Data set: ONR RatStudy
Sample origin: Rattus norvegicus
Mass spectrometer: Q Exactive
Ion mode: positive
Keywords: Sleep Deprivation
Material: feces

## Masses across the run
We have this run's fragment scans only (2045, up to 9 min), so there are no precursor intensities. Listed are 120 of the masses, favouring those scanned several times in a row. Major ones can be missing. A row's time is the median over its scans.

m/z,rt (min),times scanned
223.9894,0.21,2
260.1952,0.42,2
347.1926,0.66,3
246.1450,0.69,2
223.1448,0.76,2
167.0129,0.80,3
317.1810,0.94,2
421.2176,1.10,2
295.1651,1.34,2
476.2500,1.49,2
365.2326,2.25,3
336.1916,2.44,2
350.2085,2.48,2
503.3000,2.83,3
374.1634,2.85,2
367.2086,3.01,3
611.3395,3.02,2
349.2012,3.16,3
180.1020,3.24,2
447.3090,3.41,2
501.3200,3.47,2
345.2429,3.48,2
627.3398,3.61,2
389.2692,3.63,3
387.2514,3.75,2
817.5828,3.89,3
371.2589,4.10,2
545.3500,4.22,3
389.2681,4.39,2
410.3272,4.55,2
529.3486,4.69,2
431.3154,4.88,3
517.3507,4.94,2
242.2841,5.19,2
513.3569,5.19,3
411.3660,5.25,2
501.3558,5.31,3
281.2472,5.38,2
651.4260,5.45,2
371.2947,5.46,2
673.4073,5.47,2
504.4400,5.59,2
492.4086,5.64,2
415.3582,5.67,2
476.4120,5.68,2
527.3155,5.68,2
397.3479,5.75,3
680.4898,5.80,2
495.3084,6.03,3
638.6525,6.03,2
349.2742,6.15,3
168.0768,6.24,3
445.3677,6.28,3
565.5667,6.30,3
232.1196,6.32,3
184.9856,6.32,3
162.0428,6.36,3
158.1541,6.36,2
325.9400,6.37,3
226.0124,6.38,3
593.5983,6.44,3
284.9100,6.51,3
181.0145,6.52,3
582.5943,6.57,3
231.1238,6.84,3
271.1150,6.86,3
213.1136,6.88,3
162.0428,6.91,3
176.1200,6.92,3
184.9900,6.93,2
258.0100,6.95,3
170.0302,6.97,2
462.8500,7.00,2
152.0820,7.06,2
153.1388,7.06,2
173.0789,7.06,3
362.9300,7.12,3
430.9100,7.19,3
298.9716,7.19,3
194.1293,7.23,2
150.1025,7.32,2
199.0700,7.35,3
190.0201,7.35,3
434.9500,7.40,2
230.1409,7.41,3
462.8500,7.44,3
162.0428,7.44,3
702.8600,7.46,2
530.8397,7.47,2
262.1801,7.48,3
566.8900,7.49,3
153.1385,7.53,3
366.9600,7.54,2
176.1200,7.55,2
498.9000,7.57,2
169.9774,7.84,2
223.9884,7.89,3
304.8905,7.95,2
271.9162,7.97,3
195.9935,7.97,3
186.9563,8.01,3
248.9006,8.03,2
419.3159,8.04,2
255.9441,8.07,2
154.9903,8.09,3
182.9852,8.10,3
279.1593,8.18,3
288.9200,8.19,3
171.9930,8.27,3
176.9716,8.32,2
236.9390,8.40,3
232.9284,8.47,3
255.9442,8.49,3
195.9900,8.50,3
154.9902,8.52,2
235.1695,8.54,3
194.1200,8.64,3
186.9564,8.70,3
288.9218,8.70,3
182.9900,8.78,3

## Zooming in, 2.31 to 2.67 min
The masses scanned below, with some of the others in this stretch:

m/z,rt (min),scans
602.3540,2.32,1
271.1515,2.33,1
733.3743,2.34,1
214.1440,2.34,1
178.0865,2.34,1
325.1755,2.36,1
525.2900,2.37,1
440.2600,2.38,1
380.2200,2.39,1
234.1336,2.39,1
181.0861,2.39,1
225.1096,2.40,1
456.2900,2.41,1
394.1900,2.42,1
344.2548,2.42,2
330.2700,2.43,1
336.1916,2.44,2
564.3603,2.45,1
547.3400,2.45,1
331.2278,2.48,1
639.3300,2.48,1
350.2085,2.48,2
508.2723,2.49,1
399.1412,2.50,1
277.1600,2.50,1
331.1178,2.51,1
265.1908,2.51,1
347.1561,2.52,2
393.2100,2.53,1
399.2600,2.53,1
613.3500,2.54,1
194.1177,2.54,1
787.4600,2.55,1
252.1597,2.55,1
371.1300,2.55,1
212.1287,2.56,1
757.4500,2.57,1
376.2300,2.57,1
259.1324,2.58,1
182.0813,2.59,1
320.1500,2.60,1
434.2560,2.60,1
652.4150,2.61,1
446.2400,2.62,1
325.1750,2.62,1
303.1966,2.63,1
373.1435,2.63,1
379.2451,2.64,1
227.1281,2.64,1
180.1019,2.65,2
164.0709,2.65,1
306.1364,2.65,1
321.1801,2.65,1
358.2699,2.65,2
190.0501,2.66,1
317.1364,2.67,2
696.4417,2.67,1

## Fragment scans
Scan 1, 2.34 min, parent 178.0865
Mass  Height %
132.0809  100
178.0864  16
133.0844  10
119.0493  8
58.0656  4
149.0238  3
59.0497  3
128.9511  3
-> C10H12NO2+; most likely C10H11NO2 as [M+H]+. No structure assigned. Confidence 0.93.
Structure candidates for C10H11NO2 [M+H]+, most likely first: 1,2,3,4-Tetrahydroisoquinoline-3-carboxylic acid, O=C(O)C1Cc2ccccc2CN1 (0.11); O=C(O)C1NCCc2ccccc21 (0.03); other (0.86)
Peaks: 119.0493 C8H7O+ (loss of C2H5NO); 132.0809 C9H10N+ (loss of CH2O2); 178.0864 C10H12NO2+ precursor

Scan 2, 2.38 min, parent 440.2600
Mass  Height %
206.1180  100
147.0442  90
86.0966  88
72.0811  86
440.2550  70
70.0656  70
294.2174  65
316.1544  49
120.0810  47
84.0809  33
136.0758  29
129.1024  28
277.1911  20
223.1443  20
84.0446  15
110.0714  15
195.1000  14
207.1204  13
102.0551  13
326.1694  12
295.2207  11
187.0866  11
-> By mass alone: 120.0810 C8H10N+, 102.0551 C4H8NO2+, 86.0966 C5H12N+, 84.0809 C5H10N+, 84.0446 C4H6NO+, 72.0811 C4H10N+, 70.0656 C4H8N+. No formula scored well. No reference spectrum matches.

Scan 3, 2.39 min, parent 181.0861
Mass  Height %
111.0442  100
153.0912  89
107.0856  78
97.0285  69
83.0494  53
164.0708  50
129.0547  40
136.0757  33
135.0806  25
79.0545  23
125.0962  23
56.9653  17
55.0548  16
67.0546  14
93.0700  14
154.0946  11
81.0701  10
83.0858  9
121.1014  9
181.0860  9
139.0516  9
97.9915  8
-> Best ion formula, uncertain: C10H13O3+. Confidence 0.73.
Peaks: 55.0548 C4H7+; 67.0546 C5H7+; 79.0545 C6H7+; 81.0701 C6H9+; 83.0494 C5H7O+ (loss of C5H6O2); 83.0858 C6H11+ (loss of C4H2O3); 93.0700 C7H9+ (loss of C3H4O3); 97.0285 C5H5O2+ (loss of C5H8O); 107.0856 C8H11+ (loss of C2H2O3); 111.0442 C6H7O2+ (loss of C4H6O); 125.0962 C8H13O+ (loss of C2O2); 129.0547 C6H9O3+ (loss of C4H4); 135.0806 C9H11O+ (loss of CH2O2); 153.0912 C9H13O2+ (loss of CO); 181.0860 C10H13O3+ precursor

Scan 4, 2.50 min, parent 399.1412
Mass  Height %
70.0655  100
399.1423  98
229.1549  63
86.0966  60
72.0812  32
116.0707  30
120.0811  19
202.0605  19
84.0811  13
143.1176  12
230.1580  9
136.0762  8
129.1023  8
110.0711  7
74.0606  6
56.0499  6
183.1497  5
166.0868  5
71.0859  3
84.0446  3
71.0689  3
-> By mass alone: 136.0762 C8H10NO+, 120.0811 C8H10N+, 116.0707 C5H10NO2+, 110.0711 C5H8N3+, 86.0966 C5H12N+, 84.0811 C5H10N+, 74.0606 C3H8NO+, 72.0812 C4H10N+, 70.0655 C4H8N+, 56.0499 C3H6N+. Tentative formulas, best first: C18H27N2O4S2+ 0.18. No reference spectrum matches.

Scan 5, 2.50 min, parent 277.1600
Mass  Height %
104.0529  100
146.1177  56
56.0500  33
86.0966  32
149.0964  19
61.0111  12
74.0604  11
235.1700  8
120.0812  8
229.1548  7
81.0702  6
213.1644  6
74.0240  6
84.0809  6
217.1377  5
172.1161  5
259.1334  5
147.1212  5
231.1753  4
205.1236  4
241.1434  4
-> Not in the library, but it fragments like Met-Leu (CSCCC(N)C(=O)NC(CC(C)C)C(=O)O) offset by +14.0157 = +CH2. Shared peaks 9, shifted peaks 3. That gives C12H24N2O3S ([M+H]+). The link is tentative.
Peaks: 56.0500 C3H6N+; 61.0111 C2H5S+; 74.0604 C3H8NO+; 84.0809 C5H10N+; 86.0966 C5H12N+; 104.0529 C4H10NS+; 120.0812 C8H10N+; 146.1177 C7H16NO2+; 172.1161 C9H18NS+; 217.1377 C10H21N2OS+ (loss of C2H4O2); 229.1548 C11H21N2O3+ (loss of CH4S)

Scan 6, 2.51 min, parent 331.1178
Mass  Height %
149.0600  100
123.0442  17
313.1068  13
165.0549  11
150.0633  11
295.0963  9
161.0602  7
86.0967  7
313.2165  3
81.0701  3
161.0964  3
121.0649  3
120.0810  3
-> C18H19O6+; most likely C18H18O6 as [M+H]+. No structure assigned. Confidence 0.96. Class: Furanoid lignans.
Structure candidates for C18H18O6 [M+H]+, most likely first: 3,4-bis[(3,4-dihydroxyphenyl)methyl]oxolan-2-one, O=C1OCC(Cc2ccc(O)c(O)c2)C1Cc1ccc(O)c(O)c1 (0.13); O=C1OCC(Cc2cc(O)cc(O)c2)C1Cc1cc(O)cc(O)c1 (in silico) (0.06); other (0.81)
Peaks: 123.0442 C7H7O2+; 149.0600 C9H9O2+; 161.0602 C10H9O2+; 165.0549 C9H9O3+; 295.0963 C18H15O4+ (loss of 2 H2O); 313.1068 C18H17O5+ (loss of H2O)

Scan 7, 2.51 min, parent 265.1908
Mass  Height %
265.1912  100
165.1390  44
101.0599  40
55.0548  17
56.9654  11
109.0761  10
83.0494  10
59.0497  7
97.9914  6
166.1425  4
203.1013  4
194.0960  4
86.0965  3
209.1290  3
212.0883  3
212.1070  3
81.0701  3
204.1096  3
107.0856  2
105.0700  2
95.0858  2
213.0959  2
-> By mass alone: 165.1390 C10H17N2+, 109.0761 C6H9N2+, 107.0856 C8H11+, 105.0700 C8H9+, 95.0858 C7H11+, 86.0965 C5H12N+, 81.0701 C6H9+, 59.0497 C3H7O+, 55.0548 C4H7+. Tentative formulas, best first: C15H25N2O2+ 0.19. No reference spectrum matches.

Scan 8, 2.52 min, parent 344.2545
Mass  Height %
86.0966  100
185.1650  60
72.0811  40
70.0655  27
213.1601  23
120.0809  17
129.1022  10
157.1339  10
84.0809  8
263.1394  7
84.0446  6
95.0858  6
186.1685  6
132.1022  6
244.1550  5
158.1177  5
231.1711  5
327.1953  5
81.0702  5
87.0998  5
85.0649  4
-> C17H34N3O4+; most likely C17H33N3O4 as [M+H]+. No structure assigned. Confidence 0.94. Class: Polypeptides.
Structure candidates for C17H33N3O4 [M+H]+, most likely first: Val-Ile-Ile, CCC(C)C(NC(=O)C(NC(=O)C(N)C(C)C)C(C)CC)C(=O)O (0.06); Val-Ile-Leu, CCC(C)C(NC(=O)C(N)C(C)C)C(=O)NC(CC(C)C)C(=O)O (0.04); Val-Leu-Ile, CCC(C)C(NC(=O)C(CC(C)C)NC(=O)C(N)C(C)C)C(=O)O (0.03); other (0.87)
Peaks: 70.0655 C4H8N+; 72.0811 C4H10N+; 81.0702 C6H9+; 84.0446 C4H6NO+; 84.0809 C5H10N+; 85.0649 C5H9O+; 86.0966 C5H12N+; 95.0858 C7H11+; 120.0809 C8H10N+; 129.1022 C6H13N2O+; 132.1022 C6H14NO2+; 157.1339 C8H17N2O+; 158.1177 C8H16NO2+; 185.1650 C10H21N2O+; 213.1601 C11H21N2O2+; 231.1711 C11H23N2O3+; 244.1550 C12H22NO4+

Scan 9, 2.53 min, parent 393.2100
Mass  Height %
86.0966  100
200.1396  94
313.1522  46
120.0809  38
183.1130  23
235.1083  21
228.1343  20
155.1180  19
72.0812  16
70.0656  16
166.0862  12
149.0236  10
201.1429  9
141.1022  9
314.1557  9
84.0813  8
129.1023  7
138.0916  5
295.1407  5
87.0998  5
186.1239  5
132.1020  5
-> C19H29N4O5+; most likely C19H28N4O5 as [M+H]+. No structure assigned. Confidence 0.91. Class: Polypeptides.
Peaks: 70.0656 C4H8N+; 72.0812 C4H10N+; 84.0813 C5H10N+; 86.0966 C5H12N+; 120.0809 C8H10N+; 129.1023 C6H13N2O+; 132.1020 C6H14NO2+; 138.0916 C8H12NO+; 141.1022 C7H13N2O+; 149.0236 C8H5O3+; 155.1180 C8H15N2O+; 166.0862 C9H12NO2+; 183.1130 C9H15N2O2+; 186.1239 C8H16N3O2+; 200.1396 C9H18N3O2+; 228.1343 C10H18N3O3+; 235.1083 C12H15N2O3+; 295.1407 C13H19N4O4+ (loss of C6H10O); 313.1522 C13H21N4O5+ (loss of C6H8)

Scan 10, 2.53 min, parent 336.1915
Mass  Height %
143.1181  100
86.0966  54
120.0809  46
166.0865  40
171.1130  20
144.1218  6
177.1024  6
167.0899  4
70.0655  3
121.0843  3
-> Tentatively Gly-Leu-Phe, CC(C)CC(NC(=O)CN)C(=O)NC(Cc1ccccc1)C(=O)O or a related isomer (C17H25N3O4, [M+H]+). Confidence 0.51.
Structure candidates for C17H25N3O4 [M+H]+, most likely first: Gly-Leu-Phe, CC(C)CC(NC(=O)CN)C(=O)NC(Cc1ccccc1)C(=O)O (0.29); Gly-Phe-Leu, CC(C)CC(NC(=O)C(Cc1ccccc1)NC(=O)CN)C(=O)O (0.05); Gly-Phe-Ile, CCC(C)C(NC(=O)C(Cc1ccccc1)NC(=O)CN)C(=O)O (0.05); Gly-Ile-Phe, CCC(C)C(NC(=O)CN)C(=O)NC(Cc1ccccc1)C(=O)O (0.05); other (0.56)
Peaks: 86.0966 C5H12N+; 120.0809 C8H10N+; 143.1181 C7H15N2O+; 166.0865 C9H12NO2+; 171.1130 C8H15N2O2+; 177.1024 C10H13N2O+

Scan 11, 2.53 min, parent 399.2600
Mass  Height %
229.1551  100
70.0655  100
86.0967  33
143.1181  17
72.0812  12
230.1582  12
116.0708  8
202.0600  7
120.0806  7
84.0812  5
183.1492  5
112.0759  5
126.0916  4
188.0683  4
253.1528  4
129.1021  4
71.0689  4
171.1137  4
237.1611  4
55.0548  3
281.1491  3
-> C19H35N4O5+; most likely C19H34N4O5 as [M+H]+. No structure assigned. Confidence 0.96. Class: Polypeptides.
Structure candidates for C19H34N4O5 [M+H]+, most likely first: CCC(C)C(NC(=O)CN)C(=O)NC(C(=O)N1CCCC1C(=O)O)C(C)CC (in silico) (0.07); CCC(C)C(NC(=O)CN)C(=O)NC(CC(C)C)C(=O)N1CCCC1C(=O)O (in silico) (0.06); other (0.87)
Peaks: 70.0655 C4H8N+; 72.0812 C4H10N+; 84.0812 C5H10N+; 86.0967 C5H12N+; 112.0759 C6H10NO+; 116.0708 C5H10NO2+; 120.0806 C8H10N+; 126.0916 C7H12NO+; 129.1021 C6H13N2O+; 143.1181 C7H15N2O+; 183.1492 C10H19N2O+; 229.1551 C11H21N2O3+

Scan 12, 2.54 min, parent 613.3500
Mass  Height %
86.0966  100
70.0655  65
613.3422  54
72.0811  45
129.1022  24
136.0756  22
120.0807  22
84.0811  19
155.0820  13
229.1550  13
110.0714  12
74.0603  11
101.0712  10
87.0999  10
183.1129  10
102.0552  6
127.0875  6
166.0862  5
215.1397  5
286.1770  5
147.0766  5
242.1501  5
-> By mass alone: 127.0875 C6H11N2O+, 120.0807 C8H10N+, 102.0552 C4H8NO2+, 101.0712 C4H9N2O+, 86.0966 C5H12N+, 84.0811 C5H10N+, 74.0603 C3H8NO+, 72.0811 C4H10N+, 70.0655 C4H8N+. No formula scored well. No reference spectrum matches.

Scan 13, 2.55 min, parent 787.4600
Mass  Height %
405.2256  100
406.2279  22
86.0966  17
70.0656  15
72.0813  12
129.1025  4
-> By mass alone: 86.0966 C5H12N+, 72.0813 C4H10N+, 70.0656 C4H8N+. No formula scored well. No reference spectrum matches.

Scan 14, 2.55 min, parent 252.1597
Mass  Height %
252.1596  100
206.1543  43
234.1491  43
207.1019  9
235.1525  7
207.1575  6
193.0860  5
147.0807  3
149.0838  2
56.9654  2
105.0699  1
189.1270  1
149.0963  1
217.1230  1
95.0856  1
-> C14H22NO3+; most likely C14H21NO3 as [M+H]+. No structure assigned. Confidence 0.88.
Structure candidates for C14H21NO3 [M+H]+, most likely first: CC(C)CC(NCCc1ccc(O)cc1)C(=O)O (0.10); 8-(5-hydroxy-6-methyl-2-pyridinyl)octanoic acid, Cc1nc(CCCCCCCC(=O)O)ccc1O (0.06); 2-[(2-hydroxy-2-phenylethyl)amino]-4-methylpentanoic acid, CC(C)CC(NCC(O)c1ccccc1)C(=O)O (0.05); other (0.79)
Peaks: 147.0807 C10H11O+; 193.0860 C11H13O3+ (loss of C3H9N); 206.1543 C13H20NO+ (loss of CH2O2); 207.1019 C12H15O3+ (loss of C2H7N); 234.1491 C14H20NO2+ (loss of H2O); 252.1596 C14H22NO3+ precursor

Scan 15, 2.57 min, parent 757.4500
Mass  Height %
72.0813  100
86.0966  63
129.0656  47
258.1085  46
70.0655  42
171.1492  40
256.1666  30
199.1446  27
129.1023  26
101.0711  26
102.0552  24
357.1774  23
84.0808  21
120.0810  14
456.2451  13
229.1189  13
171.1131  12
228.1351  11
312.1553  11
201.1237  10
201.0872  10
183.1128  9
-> By mass alone: 129.0656 C5H9N2O2+, 120.0810 C8H10N+, 102.0552 C4H8NO2+, 101.0711 C4H9N2O+, 86.0966 C5H12N+, 84.0808 C5H10N+, 72.0813 C4H10N+, 70.0655 C4H8N+. No formula scored well. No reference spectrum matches.

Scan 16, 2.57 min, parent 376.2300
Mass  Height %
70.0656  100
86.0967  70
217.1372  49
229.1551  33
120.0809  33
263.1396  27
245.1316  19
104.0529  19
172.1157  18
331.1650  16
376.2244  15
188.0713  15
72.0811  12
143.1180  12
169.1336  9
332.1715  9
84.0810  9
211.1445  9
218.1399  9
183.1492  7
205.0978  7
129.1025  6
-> By mass alone: 120.0809 C8H10N+, 86.0967 C5H12N+, 84.0810 C5H10N+, 72.0811 C4H10N+, 70.0656 C4H8N+. No formula scored well. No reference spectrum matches.

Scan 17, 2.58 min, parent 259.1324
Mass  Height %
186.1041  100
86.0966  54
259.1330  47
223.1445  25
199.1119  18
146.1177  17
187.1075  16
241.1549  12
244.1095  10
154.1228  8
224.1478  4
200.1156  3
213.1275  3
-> Precursor loses C2H4O2 to 199.1119. By mass alone: 86.0966 C5H12N+. No formula scored well. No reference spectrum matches.

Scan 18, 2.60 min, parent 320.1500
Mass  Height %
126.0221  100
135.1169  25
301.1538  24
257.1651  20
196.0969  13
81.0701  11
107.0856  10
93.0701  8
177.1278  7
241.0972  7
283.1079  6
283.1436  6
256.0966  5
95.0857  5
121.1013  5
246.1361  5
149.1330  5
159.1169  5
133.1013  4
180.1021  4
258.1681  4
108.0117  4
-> By mass alone: 135.1169 C10H15+, 121.1013 C9H13+, 107.0856 C8H11+, 95.0857 C7H11+, 93.0701 C7H9+, 81.0701 C6H9+. No formula scored well. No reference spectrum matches.

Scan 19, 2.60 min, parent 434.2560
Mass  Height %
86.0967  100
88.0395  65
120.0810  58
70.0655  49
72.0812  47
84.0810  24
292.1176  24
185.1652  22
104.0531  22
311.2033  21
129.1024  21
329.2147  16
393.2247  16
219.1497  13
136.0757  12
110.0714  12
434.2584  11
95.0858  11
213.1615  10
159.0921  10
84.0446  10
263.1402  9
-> By mass alone: 159.0921 C10H11N2+, 120.0810 C8H10N+, 95.0858 C7H11+, 88.0395 C3H6NO2+, 86.0967 C5H12N+, 84.0810 C5H10N+, 84.0446 C4H6NO+, 72.0812 C4H10N+, 70.0655 C4H8N+. No formula scored well. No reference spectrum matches.

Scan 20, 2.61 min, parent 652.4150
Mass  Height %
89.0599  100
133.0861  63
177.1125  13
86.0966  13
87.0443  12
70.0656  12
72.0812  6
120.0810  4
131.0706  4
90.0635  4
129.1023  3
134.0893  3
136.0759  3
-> [M+NH4]+ of C28H58O15, probably HO-PEG14-OH, OCCOCCOCCOCCOCCOCCOCCOCCOCCOCCOCCOCCOCCOCCO. Confidence 0.83. Class: Organooxygen compounds.
Structure candidates for C28H58O15 [M+NH4]+, most likely first: HO-PEG14-OH, OCCOCCOCCOCCOCCOCCOCCOCCOCCOCCOCCOCCOCCOCCO (0.83); other (0.17)
Peaks: 87.0443 C4H7O2+; 89.0599 C4H9O2+ (piece *CCOCCO); 131.0706 C6H11O3+; 133.0861 C6H13O3+ (piece *CCOCCOCCO); 177.1125 C8H17O4+ (piece *CCOCCOCCOCCO)

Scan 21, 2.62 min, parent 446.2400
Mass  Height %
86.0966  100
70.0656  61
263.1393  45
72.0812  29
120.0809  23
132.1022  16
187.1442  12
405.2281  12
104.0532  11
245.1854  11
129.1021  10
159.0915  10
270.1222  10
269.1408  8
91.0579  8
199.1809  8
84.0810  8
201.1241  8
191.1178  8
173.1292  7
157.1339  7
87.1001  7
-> Tentative formulas, best first: C22H32N5O5+ 0.51. If right, neutral C22H31N5O5, [M+H]+. Assuming C22H32N5O5+: assigned product ions: 269.1408 C15H17N4O+, 263.1393 C14H19N2O3+, 245.1854 C12H25N2O3+, 201.1241 C9H17N2O3+, 199.1809 C11H23N2O+, 191.1178 C11H15N2O+, 187.1442 C9H19N2O2+, 173.1292 C8H17N2O2+, 159.0915 C10H11N2+, 157.1339 C8H17N2O+, 132.1022 C6H14NO2+, 129.1021 C6H13N2O+, 120.0809 C8H10N+, 86.0966 C5H12N+, 84.0810 C5H10N+, 72.0812 C4H10N+, 70.0656 C4H8N+. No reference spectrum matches.

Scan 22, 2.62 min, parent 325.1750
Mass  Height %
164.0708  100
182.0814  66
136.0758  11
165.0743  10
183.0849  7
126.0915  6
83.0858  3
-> Best ion formula, uncertain: C16H25N2O5+. The call may need more than this one scan. Confidence 0.60.
Peaks: 126.0915 C7H12NO+; 136.0758 C8H10NO+; 164.0708 C9H10NO2+; 182.0814 C9H12NO3+

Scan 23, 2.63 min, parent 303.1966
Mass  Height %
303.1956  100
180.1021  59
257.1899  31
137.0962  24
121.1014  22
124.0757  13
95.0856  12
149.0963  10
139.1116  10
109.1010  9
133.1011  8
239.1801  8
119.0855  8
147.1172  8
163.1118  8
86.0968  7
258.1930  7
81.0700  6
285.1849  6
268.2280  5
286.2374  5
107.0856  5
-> Precursor loses H2O to 285.1849, CH2O2 to 257.1899, CH2O2 + H2O to 239.1801. By mass alone: 147.1172 C11H15+, 133.1011 C10H13+, 121.1014 C9H13+, 119.0855 C9H11+, 109.1010 C8H13+, 107.0856 C8H11+, 95.0856 C7H11+, 86.0968 C5H12N+, 81.0700 C6H9+. No formula scored well. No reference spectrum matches.

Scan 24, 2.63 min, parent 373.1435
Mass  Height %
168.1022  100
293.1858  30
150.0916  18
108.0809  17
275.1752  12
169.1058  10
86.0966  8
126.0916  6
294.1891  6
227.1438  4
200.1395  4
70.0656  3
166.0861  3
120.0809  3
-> Precursor loses SO3 to 293.1858. By mass alone: 108.0809 C7H10N+, 86.0966 C5H12N+. Tentative formulas, best first: C16H25N2O6S+ 0.19. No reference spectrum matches.

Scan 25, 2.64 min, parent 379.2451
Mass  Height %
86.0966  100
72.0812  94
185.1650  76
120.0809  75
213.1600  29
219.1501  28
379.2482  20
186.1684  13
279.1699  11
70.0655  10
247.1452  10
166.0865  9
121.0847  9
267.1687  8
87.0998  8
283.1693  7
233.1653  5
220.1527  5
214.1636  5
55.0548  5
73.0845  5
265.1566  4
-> By mass alone: 120.0809 C8H10N+, 86.0966 C5H12N+, 72.0812 C4H10N+, 70.0655 C4H8N+. No formula scored well. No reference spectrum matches.

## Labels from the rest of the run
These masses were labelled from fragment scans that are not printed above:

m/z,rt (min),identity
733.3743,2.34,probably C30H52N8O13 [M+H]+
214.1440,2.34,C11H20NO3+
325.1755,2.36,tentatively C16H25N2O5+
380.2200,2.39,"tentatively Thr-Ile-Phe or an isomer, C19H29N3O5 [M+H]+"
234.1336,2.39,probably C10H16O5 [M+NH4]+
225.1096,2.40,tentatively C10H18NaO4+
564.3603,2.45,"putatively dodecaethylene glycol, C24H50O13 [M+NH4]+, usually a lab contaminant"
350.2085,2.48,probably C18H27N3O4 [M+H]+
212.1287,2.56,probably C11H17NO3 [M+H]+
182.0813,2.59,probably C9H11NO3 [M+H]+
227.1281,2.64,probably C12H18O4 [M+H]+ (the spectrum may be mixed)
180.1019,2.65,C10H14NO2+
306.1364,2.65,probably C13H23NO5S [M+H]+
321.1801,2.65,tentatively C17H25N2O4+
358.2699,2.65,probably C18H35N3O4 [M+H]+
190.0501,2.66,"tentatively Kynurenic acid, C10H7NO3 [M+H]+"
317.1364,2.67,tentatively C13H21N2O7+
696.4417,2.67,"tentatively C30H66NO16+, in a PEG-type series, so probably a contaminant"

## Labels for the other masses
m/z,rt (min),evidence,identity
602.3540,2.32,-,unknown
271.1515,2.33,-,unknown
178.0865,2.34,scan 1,probably C10H11NO2 [M+H]+
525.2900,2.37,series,"likely a PEG-type polymer or detergent, in a series with steps of C2H4O"
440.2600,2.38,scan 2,unknown
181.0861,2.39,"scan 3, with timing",probably [M+H-2H2O]+ of the molecule that gives 234.1336 (C10H16O5)
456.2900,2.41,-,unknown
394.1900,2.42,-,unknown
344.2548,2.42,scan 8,probably C17H33N3O4 [M+H]+
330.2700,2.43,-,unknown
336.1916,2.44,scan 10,"tentatively Gly-Leu-Phe or an isomer, C17H25N3O4 [M+H]+"
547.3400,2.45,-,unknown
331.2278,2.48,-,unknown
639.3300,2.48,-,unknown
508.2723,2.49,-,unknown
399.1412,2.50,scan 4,unknown
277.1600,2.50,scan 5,probably C12H24N2O3S [M+H]+
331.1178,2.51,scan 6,probably C18H18O6 [M+H]+
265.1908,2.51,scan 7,unknown
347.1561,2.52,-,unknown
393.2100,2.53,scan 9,probably C19H28N4O5 [M+H]+
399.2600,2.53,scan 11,probably C19H34N4O5 [M+H]+
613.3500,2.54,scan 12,unknown
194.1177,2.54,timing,probably [M+H-H2O]+ of the molecule that gives 212.1287 (C11H17NO3)
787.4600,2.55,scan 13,unknown
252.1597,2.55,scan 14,probably C14H21NO3 [M+H]+
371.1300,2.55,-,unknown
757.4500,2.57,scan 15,unknown
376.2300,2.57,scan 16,unknown
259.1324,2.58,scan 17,unknown
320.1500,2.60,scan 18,unknown
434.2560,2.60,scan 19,unknown
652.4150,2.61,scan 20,"likely HO-PEG14-OH, C28H58O15 [M+NH4]+, usually a lab contaminant"
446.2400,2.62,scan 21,unknown
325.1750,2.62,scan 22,tentatively C16H25N2O5+
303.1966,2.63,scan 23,unknown
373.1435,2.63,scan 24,unknown
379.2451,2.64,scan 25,unknown
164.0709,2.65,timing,probably [M+H-H2O]+ of the molecule that gives 182.0813 (C9H11NO3)

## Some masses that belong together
- At 2.39 min, 2 masses probably come from one molecule, C10H16O5: 234.1336 [M+NH4]+ and 181.0861 [M+H-2H2O]+.
- At 2.56 min, 2 masses probably come from one molecule, C11H17NO3: 212.1287 [M+H]+ and 194.1177 [M+H-H2O]+.
- At 2.59 min, 2 masses probably come from one molecule, C9H11NO3: 182.0813 [M+H]+ and 164.0709 [M+H-H2O]+.